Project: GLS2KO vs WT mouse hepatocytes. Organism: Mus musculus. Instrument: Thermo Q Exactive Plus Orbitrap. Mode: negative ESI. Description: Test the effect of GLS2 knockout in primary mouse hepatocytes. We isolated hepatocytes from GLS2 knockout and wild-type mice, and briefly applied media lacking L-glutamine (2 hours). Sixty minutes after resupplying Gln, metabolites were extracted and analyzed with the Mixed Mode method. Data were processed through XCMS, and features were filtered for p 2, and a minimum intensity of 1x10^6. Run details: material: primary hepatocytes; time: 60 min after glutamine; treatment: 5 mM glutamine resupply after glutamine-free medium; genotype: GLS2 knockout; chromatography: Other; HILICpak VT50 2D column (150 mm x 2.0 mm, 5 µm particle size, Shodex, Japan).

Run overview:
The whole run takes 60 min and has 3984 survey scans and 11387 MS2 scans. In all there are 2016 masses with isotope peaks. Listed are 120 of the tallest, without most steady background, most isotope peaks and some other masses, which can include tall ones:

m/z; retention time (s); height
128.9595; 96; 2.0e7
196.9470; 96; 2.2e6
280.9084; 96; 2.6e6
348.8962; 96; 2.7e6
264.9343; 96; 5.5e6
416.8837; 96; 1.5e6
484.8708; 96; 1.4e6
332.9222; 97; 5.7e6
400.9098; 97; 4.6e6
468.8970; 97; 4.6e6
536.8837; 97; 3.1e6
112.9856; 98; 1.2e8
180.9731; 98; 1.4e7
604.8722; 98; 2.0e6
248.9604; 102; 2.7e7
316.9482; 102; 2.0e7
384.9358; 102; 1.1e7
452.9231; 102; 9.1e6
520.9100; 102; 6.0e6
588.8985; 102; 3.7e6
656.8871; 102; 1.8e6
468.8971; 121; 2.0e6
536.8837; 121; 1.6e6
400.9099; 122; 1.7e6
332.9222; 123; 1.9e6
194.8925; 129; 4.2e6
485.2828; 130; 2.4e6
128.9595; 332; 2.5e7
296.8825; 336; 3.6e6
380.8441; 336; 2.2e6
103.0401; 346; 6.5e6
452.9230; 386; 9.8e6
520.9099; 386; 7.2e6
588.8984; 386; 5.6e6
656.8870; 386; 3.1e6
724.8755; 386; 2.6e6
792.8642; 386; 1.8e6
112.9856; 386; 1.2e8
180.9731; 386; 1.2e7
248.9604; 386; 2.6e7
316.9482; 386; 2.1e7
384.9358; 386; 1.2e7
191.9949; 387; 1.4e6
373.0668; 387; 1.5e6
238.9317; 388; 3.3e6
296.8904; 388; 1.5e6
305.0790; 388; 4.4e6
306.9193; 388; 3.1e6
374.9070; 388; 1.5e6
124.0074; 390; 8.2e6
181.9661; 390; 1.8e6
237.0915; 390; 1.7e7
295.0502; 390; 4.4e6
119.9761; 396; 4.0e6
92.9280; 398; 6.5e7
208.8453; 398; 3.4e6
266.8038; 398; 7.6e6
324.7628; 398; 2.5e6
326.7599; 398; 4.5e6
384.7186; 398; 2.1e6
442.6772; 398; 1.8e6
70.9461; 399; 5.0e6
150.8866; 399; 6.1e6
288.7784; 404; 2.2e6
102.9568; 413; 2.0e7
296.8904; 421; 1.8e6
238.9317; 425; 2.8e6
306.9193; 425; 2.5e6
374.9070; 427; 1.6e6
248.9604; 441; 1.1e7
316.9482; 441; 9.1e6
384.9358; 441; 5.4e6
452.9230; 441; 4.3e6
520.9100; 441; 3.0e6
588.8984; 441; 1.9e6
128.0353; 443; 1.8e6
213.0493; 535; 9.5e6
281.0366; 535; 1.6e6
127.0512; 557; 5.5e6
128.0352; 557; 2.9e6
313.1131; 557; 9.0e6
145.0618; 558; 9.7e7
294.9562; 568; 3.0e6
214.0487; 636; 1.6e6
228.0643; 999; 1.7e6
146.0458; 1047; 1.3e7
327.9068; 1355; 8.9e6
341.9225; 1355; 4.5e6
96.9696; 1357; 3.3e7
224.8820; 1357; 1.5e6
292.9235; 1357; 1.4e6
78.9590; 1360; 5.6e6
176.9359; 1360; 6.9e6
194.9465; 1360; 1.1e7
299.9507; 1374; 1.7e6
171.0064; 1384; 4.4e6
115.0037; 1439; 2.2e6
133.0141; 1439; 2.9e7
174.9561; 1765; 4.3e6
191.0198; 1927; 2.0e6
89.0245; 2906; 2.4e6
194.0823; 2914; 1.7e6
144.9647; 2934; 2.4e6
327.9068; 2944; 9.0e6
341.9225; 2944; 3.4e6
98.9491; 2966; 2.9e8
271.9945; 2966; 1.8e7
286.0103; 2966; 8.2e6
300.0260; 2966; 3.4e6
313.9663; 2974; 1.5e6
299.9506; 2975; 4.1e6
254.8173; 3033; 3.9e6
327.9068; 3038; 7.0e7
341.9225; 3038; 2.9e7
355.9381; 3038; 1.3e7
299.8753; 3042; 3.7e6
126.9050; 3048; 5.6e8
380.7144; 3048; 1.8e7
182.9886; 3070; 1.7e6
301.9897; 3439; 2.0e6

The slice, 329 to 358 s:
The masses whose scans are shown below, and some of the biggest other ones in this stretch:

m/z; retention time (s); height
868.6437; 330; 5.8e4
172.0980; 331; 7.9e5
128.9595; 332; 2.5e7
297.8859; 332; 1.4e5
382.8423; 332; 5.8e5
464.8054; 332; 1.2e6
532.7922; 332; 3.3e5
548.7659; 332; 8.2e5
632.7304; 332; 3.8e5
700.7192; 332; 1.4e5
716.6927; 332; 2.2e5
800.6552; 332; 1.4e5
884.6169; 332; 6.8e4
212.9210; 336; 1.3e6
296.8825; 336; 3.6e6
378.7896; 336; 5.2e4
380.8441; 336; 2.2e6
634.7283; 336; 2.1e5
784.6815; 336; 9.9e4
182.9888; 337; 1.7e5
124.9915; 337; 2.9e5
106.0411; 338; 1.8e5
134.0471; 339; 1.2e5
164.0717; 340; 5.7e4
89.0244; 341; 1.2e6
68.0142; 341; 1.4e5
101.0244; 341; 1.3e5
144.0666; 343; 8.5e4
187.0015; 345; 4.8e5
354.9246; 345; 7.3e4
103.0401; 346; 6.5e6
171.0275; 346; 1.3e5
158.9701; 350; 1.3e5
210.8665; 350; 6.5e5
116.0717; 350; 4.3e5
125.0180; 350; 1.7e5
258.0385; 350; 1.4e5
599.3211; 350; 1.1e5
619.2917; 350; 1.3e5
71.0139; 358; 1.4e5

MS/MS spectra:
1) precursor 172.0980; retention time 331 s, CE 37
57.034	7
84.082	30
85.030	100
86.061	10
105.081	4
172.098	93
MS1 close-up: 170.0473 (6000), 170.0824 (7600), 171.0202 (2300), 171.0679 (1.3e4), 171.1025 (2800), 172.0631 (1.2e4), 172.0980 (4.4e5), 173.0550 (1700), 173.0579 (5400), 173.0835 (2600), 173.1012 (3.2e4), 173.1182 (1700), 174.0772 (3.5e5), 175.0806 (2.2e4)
Likely formula C8H15NO3 ([M-H]-, ion C8H14NO3-).
Peak assignments: m/z 172.098 C8H14NO3- (precursor) | m/z 86.061 C4H8NO- (C4H6O2 lost) | m/z 85.030 C4H5O2- (C4H9NO lost) | m/z 84.082 C5H10N- (C3H4O3 lost) | m/z 57.034 C3H5O- (C5H9NO2 lost)
Possible structures for C8H15NO3 [M-H]- (probability): CC(C)(C(=O)O)N1CCOCC1, p=0.33 | something else, p=0.67

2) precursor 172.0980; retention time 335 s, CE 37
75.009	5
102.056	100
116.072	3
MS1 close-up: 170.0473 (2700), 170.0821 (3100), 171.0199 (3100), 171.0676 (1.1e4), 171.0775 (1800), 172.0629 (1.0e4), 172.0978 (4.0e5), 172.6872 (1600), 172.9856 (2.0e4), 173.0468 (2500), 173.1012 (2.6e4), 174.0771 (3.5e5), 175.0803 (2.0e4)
Likely formula C8H15NO3 ([M-H]-, ion C8H14NO3-). Likely class: Carboxylic acids and derivatives.
Peak assignments: m/z 102.056 C4H8NO2- (C4H6O lost) | m/z 75.009 C2H3O3- (C6H11N lost)

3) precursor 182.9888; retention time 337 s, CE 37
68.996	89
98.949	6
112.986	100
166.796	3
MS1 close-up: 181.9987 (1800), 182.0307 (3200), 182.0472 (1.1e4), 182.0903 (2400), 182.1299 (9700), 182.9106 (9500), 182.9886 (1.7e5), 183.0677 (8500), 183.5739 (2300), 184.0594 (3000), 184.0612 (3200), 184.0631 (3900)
Ion formula probably C3HF6O2-.
Peak assignments: m/z 112.986 C2F3O2- (CHF3 lost) | m/z 68.996 CF3- (C2HF3O2 lost)

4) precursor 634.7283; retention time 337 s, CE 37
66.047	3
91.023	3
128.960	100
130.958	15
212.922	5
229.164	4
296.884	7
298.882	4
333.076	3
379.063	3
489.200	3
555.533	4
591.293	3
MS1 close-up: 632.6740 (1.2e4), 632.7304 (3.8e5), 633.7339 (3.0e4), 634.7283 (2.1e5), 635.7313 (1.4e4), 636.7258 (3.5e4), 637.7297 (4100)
Likely inorganic or metal-containing ion.

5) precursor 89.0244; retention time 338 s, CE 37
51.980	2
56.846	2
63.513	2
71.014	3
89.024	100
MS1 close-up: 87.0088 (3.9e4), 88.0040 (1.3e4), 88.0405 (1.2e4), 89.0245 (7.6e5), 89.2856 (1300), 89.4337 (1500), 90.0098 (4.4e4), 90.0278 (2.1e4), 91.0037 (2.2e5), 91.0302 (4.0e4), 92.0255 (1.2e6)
Likely formula C3H6O3 ([M-H]-, ion C3H5O3-).

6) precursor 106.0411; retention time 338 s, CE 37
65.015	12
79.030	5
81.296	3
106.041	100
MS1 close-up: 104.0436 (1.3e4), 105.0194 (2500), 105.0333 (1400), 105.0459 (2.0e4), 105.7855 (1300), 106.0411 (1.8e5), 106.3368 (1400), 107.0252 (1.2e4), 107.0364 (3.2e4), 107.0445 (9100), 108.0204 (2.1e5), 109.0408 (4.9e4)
Ion formula C5H4N3-; adduct and structure open. Possibly formed in the source.
Peak assignments: m/z 106.041 C5H4N3- (precursor) | m/z 79.030 C4H3N2- (HCN lost) | m/z 65.015 C3HN2- (C2H3N lost)

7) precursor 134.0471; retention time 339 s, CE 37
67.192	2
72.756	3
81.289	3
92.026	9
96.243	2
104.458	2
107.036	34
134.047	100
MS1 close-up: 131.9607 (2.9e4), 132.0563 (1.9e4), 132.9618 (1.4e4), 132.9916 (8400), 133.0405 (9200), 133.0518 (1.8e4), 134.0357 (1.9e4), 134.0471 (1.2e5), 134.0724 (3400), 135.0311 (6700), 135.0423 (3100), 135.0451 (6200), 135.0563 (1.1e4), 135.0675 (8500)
Ion formula C5H4N5-; adduct and structure open.
Peak assignments: m/z 134.047 C5H4N5- (precursor) | m/z 107.036 C4H3N4- (HCN lost) | m/z 92.026 C4H2N3- (CH2N2 lost)

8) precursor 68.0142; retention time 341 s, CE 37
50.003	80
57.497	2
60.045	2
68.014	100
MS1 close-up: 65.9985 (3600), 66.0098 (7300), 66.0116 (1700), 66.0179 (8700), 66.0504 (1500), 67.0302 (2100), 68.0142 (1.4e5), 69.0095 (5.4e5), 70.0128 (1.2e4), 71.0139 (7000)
Likely formula C3H3NO ([M-H]-, ion C3H2NO-).
Peak assignments: m/z 68.014 C3H2NO- (precursor) | m/z 50.003 C3N- (H2O lost)

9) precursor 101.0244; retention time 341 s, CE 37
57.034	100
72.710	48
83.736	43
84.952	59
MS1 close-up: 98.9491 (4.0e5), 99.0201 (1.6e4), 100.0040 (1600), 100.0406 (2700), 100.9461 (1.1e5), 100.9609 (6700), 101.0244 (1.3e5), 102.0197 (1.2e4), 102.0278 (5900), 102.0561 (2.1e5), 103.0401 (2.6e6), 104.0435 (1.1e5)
Likely formula C4H6O3 ([M-H]-, ion C4H5O3-).

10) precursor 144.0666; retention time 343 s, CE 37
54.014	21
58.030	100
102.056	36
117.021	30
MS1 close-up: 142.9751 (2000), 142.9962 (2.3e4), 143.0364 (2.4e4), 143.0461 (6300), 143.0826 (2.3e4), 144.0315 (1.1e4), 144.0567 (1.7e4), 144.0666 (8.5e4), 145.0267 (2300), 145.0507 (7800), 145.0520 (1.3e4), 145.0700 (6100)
Likely formula C6H11NO3 ([M-H]-, ion C6H10NO3-). Likely class: Carboxylic acids and derivatives.
Peak assignments: m/z 102.056 C4H8NO2- (C2H2O lost) | m/z 58.030 C2H4NO- (C4H6O2 lost)
Possible structures for C6H11NO3 [M-H]- (probability): 4-acetamidobutanoate, CC(=O)NCCCC(=O)O, p=0.31 | 3-acetamidobutanoic acid, CC(=O)NC(C)CC(=O)O, p=0.12 | 2-acetamidobutanoic acid, CCC(NC(C)=O)C(=O)O, p=0.06 | something else, p=0.51

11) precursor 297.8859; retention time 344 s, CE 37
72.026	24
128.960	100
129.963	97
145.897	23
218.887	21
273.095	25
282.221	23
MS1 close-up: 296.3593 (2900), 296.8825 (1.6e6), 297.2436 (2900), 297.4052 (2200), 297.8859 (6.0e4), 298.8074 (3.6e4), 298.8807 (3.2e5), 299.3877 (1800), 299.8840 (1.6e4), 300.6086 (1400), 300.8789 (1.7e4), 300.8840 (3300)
Likely inorganic or metal-containing ion.

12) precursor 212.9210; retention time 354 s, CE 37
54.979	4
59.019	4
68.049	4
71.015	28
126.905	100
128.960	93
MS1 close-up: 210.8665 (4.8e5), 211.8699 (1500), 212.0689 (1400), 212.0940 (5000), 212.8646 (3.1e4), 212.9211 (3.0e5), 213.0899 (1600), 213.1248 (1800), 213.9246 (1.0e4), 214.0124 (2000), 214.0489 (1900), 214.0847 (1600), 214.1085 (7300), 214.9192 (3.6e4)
Likely inorganic or metal-containing ion.

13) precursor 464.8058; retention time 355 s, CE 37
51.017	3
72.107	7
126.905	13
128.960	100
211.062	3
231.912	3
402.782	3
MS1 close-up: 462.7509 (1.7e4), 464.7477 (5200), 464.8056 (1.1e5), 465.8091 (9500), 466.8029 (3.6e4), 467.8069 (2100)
Likely inorganic or metal-containing ion.

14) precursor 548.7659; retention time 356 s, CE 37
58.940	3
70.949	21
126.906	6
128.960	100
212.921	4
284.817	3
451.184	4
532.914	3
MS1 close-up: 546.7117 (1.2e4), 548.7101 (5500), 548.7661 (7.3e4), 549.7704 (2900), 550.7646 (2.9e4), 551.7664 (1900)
Likely inorganic or metal-containing ion.

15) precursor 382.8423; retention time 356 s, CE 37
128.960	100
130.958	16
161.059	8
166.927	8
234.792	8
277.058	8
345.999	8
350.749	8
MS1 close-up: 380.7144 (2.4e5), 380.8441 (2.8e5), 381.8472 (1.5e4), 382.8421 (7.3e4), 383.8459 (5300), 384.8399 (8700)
Likely inorganic or metal-containing ion.

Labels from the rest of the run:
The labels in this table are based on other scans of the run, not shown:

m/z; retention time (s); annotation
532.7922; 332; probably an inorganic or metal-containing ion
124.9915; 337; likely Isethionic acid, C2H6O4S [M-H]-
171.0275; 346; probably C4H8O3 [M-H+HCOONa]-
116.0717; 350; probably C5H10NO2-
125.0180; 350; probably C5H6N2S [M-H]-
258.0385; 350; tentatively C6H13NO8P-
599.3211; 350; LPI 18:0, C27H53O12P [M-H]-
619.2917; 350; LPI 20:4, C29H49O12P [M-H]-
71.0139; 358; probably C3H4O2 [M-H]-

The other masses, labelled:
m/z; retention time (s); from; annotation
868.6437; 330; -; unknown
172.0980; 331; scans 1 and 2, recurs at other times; probably C8H15NO3 [M-H]- (perhaps background, or a peak's tail)
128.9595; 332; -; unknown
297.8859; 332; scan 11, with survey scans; probably an isotope peak of 296.8825
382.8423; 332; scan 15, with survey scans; probably an isotope peak of 380.8441
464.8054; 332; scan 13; probably an inorganic or metal-containing ion
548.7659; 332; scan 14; probably an inorganic or metal-containing ion
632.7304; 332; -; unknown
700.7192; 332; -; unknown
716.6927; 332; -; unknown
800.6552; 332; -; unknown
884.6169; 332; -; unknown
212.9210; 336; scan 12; probably an inorganic or metal-containing ion
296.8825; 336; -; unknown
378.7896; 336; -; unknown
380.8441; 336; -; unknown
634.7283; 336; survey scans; probably an isotope peak of 632.7304
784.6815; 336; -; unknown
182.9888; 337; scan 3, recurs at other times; tentatively C3HF6O2- (perhaps background, or a peak's tail)
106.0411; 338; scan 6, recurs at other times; C5H4N3- (perhaps background, or a peak's tail)
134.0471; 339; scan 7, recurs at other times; C5H4N5- (perhaps background, or a peak's tail)
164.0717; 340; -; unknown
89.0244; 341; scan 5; probably C3H6O3 [M-H]-
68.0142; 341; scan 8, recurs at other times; probably C3H3NO [M-H]- (perhaps background, or a peak's tail)
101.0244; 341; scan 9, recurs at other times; probably C4H6O3 [M-H]- (perhaps background, or a peak's tail)
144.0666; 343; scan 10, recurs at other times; probably C6H11NO3 [M-H]- (perhaps background, or a peak's tail)
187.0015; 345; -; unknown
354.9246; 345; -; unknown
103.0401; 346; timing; probably [M-H]- of the molecule that gives 171.0275 (C4H8O3)
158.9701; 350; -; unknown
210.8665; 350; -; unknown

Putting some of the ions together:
- At 346 s, 2 masses probably come from one molecule, C4H8O3: 171.0275 [M-H+HCOONa]- and 103.0401 [M-H]-.